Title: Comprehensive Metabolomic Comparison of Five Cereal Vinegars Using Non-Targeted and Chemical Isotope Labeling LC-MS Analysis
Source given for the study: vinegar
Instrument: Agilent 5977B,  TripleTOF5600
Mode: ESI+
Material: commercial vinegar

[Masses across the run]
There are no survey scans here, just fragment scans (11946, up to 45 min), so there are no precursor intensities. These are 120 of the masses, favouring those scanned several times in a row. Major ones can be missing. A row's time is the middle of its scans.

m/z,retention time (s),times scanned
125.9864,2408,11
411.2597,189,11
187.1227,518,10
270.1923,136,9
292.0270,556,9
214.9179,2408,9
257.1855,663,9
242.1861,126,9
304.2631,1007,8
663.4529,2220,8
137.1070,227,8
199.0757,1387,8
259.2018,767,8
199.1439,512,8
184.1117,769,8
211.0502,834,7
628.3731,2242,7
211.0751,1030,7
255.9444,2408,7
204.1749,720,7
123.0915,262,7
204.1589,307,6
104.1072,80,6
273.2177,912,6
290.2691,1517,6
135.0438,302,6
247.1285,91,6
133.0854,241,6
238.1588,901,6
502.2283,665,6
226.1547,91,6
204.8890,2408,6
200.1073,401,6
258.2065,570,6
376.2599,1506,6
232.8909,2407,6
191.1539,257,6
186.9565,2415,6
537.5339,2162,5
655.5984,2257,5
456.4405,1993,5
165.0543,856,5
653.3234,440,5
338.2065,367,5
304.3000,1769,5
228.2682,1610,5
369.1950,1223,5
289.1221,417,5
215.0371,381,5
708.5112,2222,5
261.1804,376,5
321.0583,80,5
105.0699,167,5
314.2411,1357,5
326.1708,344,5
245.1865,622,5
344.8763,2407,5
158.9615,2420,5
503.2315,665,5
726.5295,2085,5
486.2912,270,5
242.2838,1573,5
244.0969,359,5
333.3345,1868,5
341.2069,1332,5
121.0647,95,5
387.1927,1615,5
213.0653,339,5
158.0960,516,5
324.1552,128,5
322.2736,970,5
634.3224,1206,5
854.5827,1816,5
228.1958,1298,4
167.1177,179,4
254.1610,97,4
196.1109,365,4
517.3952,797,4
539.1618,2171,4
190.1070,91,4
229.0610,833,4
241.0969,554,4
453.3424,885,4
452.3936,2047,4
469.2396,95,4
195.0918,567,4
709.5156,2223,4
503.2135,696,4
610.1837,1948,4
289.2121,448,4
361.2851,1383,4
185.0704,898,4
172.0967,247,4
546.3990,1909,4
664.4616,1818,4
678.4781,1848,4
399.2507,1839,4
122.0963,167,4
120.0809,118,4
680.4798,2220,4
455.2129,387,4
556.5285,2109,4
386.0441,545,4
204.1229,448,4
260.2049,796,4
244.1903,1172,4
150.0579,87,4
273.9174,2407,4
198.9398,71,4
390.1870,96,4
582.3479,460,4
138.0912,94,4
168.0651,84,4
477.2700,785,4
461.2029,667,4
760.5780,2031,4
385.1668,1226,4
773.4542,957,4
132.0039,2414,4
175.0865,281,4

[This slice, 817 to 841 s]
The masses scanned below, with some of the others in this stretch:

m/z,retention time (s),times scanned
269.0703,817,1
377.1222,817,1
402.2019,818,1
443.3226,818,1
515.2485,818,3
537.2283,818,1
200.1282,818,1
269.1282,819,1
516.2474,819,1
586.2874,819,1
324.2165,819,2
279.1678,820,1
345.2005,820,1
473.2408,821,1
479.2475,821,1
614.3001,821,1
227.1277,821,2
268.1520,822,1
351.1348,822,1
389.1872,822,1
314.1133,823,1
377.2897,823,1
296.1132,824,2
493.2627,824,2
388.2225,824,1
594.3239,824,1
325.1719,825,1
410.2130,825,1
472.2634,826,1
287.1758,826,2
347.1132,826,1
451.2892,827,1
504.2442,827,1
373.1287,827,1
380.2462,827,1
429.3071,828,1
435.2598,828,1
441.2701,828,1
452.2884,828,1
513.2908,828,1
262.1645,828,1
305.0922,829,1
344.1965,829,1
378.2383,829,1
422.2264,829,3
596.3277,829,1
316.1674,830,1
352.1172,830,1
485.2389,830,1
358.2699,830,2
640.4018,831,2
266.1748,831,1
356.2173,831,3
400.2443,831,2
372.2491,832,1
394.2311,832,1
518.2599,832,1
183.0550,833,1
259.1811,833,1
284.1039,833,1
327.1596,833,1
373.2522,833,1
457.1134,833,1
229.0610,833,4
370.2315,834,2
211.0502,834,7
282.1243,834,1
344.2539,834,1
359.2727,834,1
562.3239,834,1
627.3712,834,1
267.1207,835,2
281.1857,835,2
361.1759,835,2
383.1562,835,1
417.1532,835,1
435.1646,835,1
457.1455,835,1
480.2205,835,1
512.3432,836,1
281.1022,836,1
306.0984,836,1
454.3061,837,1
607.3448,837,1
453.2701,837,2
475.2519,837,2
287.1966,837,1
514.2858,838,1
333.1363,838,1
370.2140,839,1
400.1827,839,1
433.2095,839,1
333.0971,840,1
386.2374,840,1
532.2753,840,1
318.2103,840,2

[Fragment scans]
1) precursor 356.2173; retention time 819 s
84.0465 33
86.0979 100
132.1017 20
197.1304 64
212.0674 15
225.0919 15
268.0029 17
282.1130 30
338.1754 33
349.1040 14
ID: Best ion formula, uncertain: C17H30N3O5+. Some main peaks are unassigned, so the spectrum may be mixed.

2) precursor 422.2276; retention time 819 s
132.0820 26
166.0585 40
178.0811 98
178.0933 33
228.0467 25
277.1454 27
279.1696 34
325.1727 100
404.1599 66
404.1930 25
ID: Low-mass fragments fit 132.0820 C9H10N+.

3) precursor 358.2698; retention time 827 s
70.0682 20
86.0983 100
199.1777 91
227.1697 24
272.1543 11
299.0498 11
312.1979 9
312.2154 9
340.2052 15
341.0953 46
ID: The ion is C18H36N3O4+. A better scan would help confirm this. Some main peaks are unassigned, so the spectrum may be mixed.

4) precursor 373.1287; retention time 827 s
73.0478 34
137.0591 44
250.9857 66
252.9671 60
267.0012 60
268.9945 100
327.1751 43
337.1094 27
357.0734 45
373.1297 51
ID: Precursor loses 2 H2O to 337.1094.

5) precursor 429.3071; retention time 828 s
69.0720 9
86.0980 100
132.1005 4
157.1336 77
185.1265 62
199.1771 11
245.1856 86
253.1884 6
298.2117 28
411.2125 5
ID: C21H41N4O5+; most likely C21H40N4O5 as [M+H]+. No structure assigned. Likely class: Polypeptides.
Peak formulas, by exact mass: 298.2117 = C15H28N3O3+; 253.1884 = C9H25N4O4+; 245.1856 = C12H25N2O3+; 157.1336 = C8H17N2O+

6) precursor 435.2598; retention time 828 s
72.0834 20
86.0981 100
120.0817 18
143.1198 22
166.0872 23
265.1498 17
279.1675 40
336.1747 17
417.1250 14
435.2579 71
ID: The ion is C22H35N4O5+. A better scan would help confirm this.

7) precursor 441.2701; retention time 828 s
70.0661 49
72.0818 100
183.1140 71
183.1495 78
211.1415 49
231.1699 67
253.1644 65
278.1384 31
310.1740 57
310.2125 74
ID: Best ion formula, uncertain: C21H37N4O6+.
Peak formulas, by exact mass: 310.2125 = C16H28N3O3+; 278.1384 = C15H20NO4+; 253.1644 = C11H25O6+; 231.1699 = C11H23N2O3+; 211.1415 = C6H19N4O4+; 183.1495 = C10H19N2O+; 183.1140 = C9H15N2O2+; 72.0818 = C4H10N+; 70.0661 = C4H8N+

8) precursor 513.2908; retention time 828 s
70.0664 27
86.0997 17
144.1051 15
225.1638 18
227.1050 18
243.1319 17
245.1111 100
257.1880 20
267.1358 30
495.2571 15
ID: Low-mass fragments fit 70.0664 C4H8N+.

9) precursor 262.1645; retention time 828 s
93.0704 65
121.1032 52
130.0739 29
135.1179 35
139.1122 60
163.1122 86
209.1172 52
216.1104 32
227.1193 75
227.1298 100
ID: Best ion formula, uncertain: C12H24NO5+. A better scan would help confirm this.
Peak formulas, by exact mass: 227.1298 = C12H19O4+; 209.1172 = C12H17O3+; 163.1122 = C11H15O+; 139.1122 = C9H15O+; 135.1179 = C10H15+; 93.0704 = C7H9+

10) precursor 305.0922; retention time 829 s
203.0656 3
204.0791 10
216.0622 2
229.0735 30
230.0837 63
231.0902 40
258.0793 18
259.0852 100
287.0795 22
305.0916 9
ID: C18H13N2O3+; most likely C18H12N2O3 as [M+H]+. No structure assigned.

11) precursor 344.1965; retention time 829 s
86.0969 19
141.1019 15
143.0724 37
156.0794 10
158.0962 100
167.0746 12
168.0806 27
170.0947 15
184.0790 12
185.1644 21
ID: C19H26N3O3+; most likely C19H25N3O3 as [M+H]+. No structure assigned.
Peak formulas, by exact mass: 185.1644 = C10H21N2O+; 168.0806 = C12H10N+; 167.0746 = C12H9N+•; 158.0962 = C11H12N+; 143.0724 = C10H9N+•; 141.1019 = C7H13N2O+; 86.0969 = C5H12N+
Candidates for C19H25N3O3 [M+H]+, with the chance of each: CC(C)CC(NC(=O)C1Cc2c([nH]c3ccccc23)C(C)N1)C(=O)O (in silico): 8%; CCC(C)C(NC(=O)C1Cc2c([nH]c3ccccc23)C(C)N1)C(=O)O (in silico): 5%; other: 87%

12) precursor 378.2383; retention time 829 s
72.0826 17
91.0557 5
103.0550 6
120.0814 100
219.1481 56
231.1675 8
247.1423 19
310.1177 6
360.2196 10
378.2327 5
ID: Low-mass fragments fit 120.0814 C8H10N+, 103.0550 C8H7+. Candidate ion formulas, none certain: C18H37NO5P+ 0.11.

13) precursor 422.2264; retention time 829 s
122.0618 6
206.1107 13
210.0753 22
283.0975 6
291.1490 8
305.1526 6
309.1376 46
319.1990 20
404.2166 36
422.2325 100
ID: Precursor loses H2O to 404.2166. Candidate ion formulas, none certain: C21H32N3O6+ 0.21.

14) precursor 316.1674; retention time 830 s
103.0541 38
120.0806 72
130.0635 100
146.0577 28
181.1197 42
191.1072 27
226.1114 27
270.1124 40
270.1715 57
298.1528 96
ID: Low-mass fragments fit 120.0806 C8H10N+, 103.0541 C8H7+.

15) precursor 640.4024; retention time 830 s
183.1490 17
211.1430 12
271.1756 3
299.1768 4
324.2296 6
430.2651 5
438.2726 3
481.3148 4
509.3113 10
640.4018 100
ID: C30H54N7O8+; most likely C30H53N7O8 as [M+H]+. No structure assigned. Likely class: Polypeptides.
Peak formulas, by exact mass: 640.4018 = precursor; 438.2726 = C21H36N5O5+; 324.2296 = C17H30N3O3+; 299.1768 = C18H23N2O2+; 211.1430 = C9H17N5O+•; 183.1490 = C10H19N2O+

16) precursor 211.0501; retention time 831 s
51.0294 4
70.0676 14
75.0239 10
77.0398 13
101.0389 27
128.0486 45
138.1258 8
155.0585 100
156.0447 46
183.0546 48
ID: The ion is C12H7N2O2+. This ion alone may not settle the call.

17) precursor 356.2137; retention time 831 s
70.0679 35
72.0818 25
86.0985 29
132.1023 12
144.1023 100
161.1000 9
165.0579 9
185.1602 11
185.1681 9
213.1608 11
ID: Low-mass fragments fit 72.0818 C4H10N+.

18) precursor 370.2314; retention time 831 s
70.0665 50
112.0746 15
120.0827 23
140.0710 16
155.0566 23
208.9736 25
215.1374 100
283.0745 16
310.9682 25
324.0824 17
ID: Unknown.

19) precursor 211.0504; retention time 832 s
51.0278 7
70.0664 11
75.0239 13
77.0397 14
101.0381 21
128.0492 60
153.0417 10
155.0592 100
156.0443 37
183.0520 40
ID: The ion is C12H7N2O2+.

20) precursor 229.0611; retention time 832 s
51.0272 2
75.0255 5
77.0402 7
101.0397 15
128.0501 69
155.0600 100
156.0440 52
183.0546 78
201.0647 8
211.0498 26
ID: The ion is C12H9N2O3+.
Peak formulas, by exact mass: 211.0498 = C12H7N2O2+; 183.0546 = C11H7N2O+; 156.0440 = C10H6NO+; 155.0600 = C10H7N2+; 128.0501 = C9H6N+; 101.0397 = C8H5+

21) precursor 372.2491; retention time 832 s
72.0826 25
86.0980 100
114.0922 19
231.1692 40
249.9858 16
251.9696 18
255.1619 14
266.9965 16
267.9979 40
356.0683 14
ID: C18H34N3O5+; most likely C18H33N3O5 as [M+H]+. No structure assigned. Some main peaks are unassigned, so the spectrum may be mixed.

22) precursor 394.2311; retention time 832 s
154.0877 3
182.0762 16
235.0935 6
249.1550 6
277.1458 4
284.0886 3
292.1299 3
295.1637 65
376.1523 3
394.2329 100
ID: C18H33N3NaO5+; most likely C18H33N3O5 as [M+Na]+. No structure assigned. This ion alone may not settle the call.
Peak formulas, by exact mass: 394.2329 = precursor; 295.1637 = C13H24N2NaO4+; 277.1458 = C16H21O4+; 154.0877 = C8H12NO2+

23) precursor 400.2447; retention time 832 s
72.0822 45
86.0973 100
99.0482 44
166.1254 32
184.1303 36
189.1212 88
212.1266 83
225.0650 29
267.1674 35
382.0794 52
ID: Low-mass fragments fit 86.0973 C5H12N+.

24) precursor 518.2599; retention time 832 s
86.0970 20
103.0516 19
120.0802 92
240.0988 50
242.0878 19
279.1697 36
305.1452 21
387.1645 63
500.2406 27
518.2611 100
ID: Best ion formula, uncertain: C25H36N5O7+. Likely class: Polypeptides.
Peak formulas, by exact mass: 518.2611 = precursor; 387.1645 = C19H23N4O5+; 305.1452 = C11H21N4O6+; 242.0878 = C8H12N5O4+; 240.0988 = C10H14N3O4+; 120.0802 = C8H10N+; 103.0516 = C3H7N2O2+; 86.0970 = C5H12N+
Candidates for C25H35N5O7 [M+H]+, with the chance of each: C=C(NC(=O)C(CC(C)C)NC(=O)CNC(C)=O)C(=O)NC(Cc1ccccc1)C(=O)NC(C)C(=O)O: 8%; CCC(C)C(NC(=O)C(C)NC(=O)CNC(=O)C1CCC(=O)N1)C(=O)NC(Cc1ccccc1)C(=O)O: 3%; other: 89%

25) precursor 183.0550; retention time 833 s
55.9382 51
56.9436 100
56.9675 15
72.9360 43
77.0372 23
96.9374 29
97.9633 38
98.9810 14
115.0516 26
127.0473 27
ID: The ion is C11H7N2O+. May be an in-source fragment. Some main peaks are unassigned, so the spectrum may be mixed.

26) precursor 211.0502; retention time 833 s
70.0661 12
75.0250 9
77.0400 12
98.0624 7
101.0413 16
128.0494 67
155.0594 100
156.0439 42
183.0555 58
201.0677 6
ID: The ion is C12H7N2O2+. This ion alone may not settle the call.
Peak formulas, by exact mass: 183.0555 = C11H7N2O+; 156.0439 = C10H6NO+; 128.0494 = C9H6N+

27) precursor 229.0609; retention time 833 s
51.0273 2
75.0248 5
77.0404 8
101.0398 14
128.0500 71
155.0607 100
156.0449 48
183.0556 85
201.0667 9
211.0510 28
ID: The ion is C12H9N2O3+.
Peak formulas, by exact mass: 211.0510 = C12H7N2O2+; 201.0667 = C11H9N2O2+; 183.0556 = C11H7N2O+; 156.0449 = C10H6NO+; 155.0607 = C10H7N2+; 128.0500 = C9H6N+; 101.0398 = C8H5+

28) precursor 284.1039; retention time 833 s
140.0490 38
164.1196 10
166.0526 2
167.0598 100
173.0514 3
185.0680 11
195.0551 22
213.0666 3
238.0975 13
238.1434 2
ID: C15H14N3O3+; most likely C15H13N3O3 as [M+H]+. No structure assigned.
Peak formulas, by exact mass: 238.0975 = C14H12N3O+; 195.0551 = C12H7N2O+; 167.0598 = C11H7N2+; 140.0490 = C10H6N+
Candidates for C15H13N3O3 [M+H]+, with the chance of each: 2-(9H-pyrido[3,4-b]indole-3-carbonylamino)propanoic acid, CC(NC(=O)c1cc2c(cn1)[nH]c1ccccc12)C(=O)O: 37%; CC(NC(=O)c1nccc2c1[nH]c1ccccc12)C(=O)O (in silico): 5%; other: 58%

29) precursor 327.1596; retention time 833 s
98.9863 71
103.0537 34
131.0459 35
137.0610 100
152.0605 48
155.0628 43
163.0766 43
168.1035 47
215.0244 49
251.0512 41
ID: The ion is C20H23O4+. Some main peaks are unassigned, so the spectrum may be mixed.

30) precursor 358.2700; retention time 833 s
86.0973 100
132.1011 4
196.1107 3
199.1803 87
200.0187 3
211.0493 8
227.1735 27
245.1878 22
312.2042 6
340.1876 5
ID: C18H36N3O4+; most likely C18H35N3O4 as [M+H]+. No structure assigned.
Peak formulas, by exact mass: 245.1878 = C12H25N2O3+; 199.1803 = C11H23N2O+; 132.1011 = C6H14NO2+; 86.0973 = C5H12N+
Candidates for C18H35N3O4 [M+H]+, with the chance of each: Leu-leu-leu, CC(C)CC(N)C(=O)NC(CC(C)C)C(=O)NC(CC(C)C)C(=O)O: 15%; Ile-Ile-Ile, CCC(C)C(N)C(=O)NC(C(=O)NC(C(=O)O)C(C)CC)C(C)CC: 4%; other: 81%

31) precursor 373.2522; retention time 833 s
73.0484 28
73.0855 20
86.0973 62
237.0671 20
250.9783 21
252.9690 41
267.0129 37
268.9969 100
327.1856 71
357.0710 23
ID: Best ion formula, uncertain: C18H34N3O5+. The selected precursor is its M+1 isotope peak.

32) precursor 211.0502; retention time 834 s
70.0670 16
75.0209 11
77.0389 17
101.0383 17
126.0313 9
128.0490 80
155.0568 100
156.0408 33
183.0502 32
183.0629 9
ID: The ion is C12H7N2O2+. This ion alone may not settle the call. Some main peaks are unassigned, so the spectrum may be mixed.

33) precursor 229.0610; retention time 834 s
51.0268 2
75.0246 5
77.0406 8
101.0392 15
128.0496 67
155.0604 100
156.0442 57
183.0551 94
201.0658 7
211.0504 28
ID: The ion is C12H9N2O3+.
Peak formulas, by exact mass: 211.0504 = C12H7N2O2+; 201.0658 = C11H9N2O2+; 183.0551 = C11H7N2O+; 156.0442 = C10H6NO+; 155.0604 = C10H7N2+; 128.0496 = C9H6N+; 101.0392 = C8H5+

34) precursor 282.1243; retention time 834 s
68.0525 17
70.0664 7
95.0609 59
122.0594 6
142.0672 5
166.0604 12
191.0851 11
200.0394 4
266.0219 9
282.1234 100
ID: Low-mass fragments fit 95.0609 C5H7N2+, 70.0664 C4H8N+. Candidate ion formulas, none certain: C16H16N3O2+ 0.13.

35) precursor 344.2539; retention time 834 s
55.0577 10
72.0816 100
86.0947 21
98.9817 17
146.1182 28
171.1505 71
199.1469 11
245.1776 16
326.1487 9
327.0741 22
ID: C17H34N3O4+; most likely C17H33N3O4 as [M+H]+. No structure assigned.
Peak formulas, by exact mass: 245.1776 = C16H23NO+•; 171.1505 = C9H19N2O+; 146.1182 = C7H16NO2+; 72.0816 = C4H10N+
Candidates for C17H33N3O4 [M+H]+, with the chance of each: CCC(C)C(NC(=O)C(NC(=O)C(N)C(C)C)C(C)C)C(=O)OC (in silico): 5%; Val-Ile-Ile, CCC(C)C(NC(=O)C(NC(=O)C(N)C(C)C)C(C)CC)C(=O)O: 4%; COC(=O)C(CC(C)C)NC(=O)C(NC(=O)C(N)C(C)C)C(C)C (in silico): 3%; CCOC(=O)C(NC(=O)C(NC(=O)C(N)C(C)C)C(C)C)C(C)C (in silico): 3%; other: 85%

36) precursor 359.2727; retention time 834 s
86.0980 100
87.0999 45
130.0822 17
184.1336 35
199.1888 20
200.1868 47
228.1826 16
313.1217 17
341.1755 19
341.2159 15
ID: The ion is C18H36N3O4+. The selected precursor is its M+1 isotope peak.

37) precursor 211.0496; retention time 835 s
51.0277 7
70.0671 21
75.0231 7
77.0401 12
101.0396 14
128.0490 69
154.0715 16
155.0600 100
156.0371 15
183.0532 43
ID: The ion is C12H7N2O2+. This ion alone may not settle the call.
Peak formulas, by exact mass: 155.0600 = C10H7N2+; 128.0490 = C9H6N+; 101.0396 = C8H5+

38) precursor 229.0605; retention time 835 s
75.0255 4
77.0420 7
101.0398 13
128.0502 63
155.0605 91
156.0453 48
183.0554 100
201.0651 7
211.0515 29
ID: The ion is C12H9N2O3+.
Peak formulas, by exact mass: 211.0515 = C12H7N2O2+; 201.0651 = C11H9N2O2+; 183.0554 = C11H7N2O+; 156.0453 = C10H6NO+; 155.0605 = C10H7N2+; 128.0502 = C9H6N+; 101.0398 = C8H5+

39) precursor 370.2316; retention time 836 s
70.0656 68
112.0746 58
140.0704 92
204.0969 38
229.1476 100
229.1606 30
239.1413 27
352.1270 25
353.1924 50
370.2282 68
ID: Low-mass fragments fit 70.0656 C4H8N+.

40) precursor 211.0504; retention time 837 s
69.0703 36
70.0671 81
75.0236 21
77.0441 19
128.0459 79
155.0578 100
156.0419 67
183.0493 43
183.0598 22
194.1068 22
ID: The ion is C12H7N2O2+. A better scan would help confirm this. Some main peaks are unassigned, so the spectrum may be mixed.

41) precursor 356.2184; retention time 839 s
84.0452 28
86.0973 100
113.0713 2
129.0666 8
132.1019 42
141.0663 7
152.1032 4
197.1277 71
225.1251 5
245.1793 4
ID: The ion is C17H30N3O5+.
Peak formulas, by exact mass: 225.1251 = C11H17N2O3+; 197.1277 = C10H17N2O2+; 152.1032 = C4H14N3O3+; 141.0663 = C6H9N2O2+; 132.1019 = C6H14NO2+; 129.0666 = C5H9N2O2+; 86.0973 = C5H12N+; 84.0452 = C4H6NO+

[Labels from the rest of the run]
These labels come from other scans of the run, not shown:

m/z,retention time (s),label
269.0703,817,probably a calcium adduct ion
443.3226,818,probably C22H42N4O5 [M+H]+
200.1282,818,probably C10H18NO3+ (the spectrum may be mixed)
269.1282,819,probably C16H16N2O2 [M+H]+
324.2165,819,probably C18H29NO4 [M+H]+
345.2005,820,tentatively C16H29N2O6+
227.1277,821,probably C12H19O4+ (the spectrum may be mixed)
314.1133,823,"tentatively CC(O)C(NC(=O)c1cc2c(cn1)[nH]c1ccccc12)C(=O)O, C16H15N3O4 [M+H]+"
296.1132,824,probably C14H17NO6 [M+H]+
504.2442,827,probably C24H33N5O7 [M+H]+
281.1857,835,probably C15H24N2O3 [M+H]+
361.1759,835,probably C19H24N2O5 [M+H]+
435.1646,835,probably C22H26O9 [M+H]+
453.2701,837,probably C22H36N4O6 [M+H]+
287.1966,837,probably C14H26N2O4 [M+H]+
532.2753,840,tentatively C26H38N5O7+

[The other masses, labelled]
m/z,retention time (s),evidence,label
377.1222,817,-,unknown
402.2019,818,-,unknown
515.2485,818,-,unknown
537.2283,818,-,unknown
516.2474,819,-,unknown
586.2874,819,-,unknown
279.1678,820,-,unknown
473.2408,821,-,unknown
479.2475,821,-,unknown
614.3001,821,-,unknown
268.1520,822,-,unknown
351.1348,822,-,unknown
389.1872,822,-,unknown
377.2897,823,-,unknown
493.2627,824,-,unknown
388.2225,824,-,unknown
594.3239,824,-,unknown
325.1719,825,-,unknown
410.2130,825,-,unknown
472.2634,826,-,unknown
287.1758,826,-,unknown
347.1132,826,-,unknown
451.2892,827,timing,probably [M+Na]+ of the molecule that gives 429.3071 (C21H40N4O5)
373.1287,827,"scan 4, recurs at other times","unknown (perhaps background, or a peak's tail)"
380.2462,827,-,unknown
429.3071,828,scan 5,probably C21H40N4O5 [M+H]+
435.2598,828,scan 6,probably C22H35N4O5+
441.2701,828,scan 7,tentatively C21H37N4O6+
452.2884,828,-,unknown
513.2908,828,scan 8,unknown
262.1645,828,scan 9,tentatively C12H24NO5+
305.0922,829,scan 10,probably C18H12N2O3 [M+H]+
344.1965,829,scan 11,probably C19H25N3O3 [M+H]+
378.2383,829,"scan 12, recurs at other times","unknown (perhaps background, or a peak's tail)"
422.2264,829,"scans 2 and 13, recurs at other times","unknown (perhaps background, or a peak's tail)"
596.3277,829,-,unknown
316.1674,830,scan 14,unknown
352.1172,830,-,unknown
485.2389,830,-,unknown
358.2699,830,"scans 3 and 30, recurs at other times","probably C18H35N3O4 [M+H]+ (perhaps background, or a peak's tail)"
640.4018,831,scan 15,probably C30H53N7O8 [M+H]+
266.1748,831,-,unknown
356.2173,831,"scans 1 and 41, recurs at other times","tentatively C17H30N3O5+ (the spectrum may be mixed) (perhaps background, or a peak's tail)"
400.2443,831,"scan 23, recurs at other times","unknown (perhaps background, or a peak's tail)"
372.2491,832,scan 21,probably C18H33N3O5 [M+H]+ (the spectrum may be mixed)
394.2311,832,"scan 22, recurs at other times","probably C18H33N3O5 [M+Na]+ (perhaps background, or a peak's tail)"
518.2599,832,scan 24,tentatively C25H36N5O7+
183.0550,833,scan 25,probably C11H7N2O+ (the spectrum may be mixed)
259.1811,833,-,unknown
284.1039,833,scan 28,probably C15H13N3O3 [M+H]+
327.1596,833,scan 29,probably C20H23O4+ (the spectrum may be mixed)
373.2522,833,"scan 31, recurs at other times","perhaps an isotope peak of C18H34N3O5+ (perhaps background, or a peak's tail)"
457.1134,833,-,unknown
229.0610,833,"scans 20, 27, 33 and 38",C12H9N2O3+
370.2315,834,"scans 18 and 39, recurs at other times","unknown (perhaps background, or a peak's tail)"
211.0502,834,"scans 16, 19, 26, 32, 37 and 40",probably C12H7N2O2+
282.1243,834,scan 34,unknown
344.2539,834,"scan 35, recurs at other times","probably C17H33N3O4 [M+H]+ (perhaps background, or a peak's tail)"
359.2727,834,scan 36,perhaps an isotope peak of C18H36N3O4+
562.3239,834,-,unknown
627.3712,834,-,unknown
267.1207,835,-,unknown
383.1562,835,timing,probably [M+Na]+ of the molecule that gives 361.1759 (C19H24N2O5)
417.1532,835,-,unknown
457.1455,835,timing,probably [M+Na]+ of the molecule that gives 435.1646 (C22H26O9)
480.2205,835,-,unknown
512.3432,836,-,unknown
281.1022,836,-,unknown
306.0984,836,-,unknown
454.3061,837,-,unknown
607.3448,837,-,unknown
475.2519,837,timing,probably [M+Na]+ of the molecule that gives 453.2701 (C22H36N4O6)
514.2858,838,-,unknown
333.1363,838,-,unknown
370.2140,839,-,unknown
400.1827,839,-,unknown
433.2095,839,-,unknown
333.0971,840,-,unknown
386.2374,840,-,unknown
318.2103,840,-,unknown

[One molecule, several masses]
- At 828 s, 2 masses probably come from one molecule, C21H40N4O5: 429.3071 [M+H]+ and 451.2892 [M+Na]+.
- At 835 s, 2 masses probably come from one molecule, C19H24N2O5: 361.1759 [M+H]+ and 383.1562 [M+Na]+.
- At 835 s, 2 masses probably come from one molecule, C22H26O9: 435.1646 [M+H]+ and 457.1455 [M+Na]+.
- At 837 s, 2 masses probably come from one molecule, C22H36N4O6: 453.2701 [M+H]+ and 475.2519 [M+Na]+.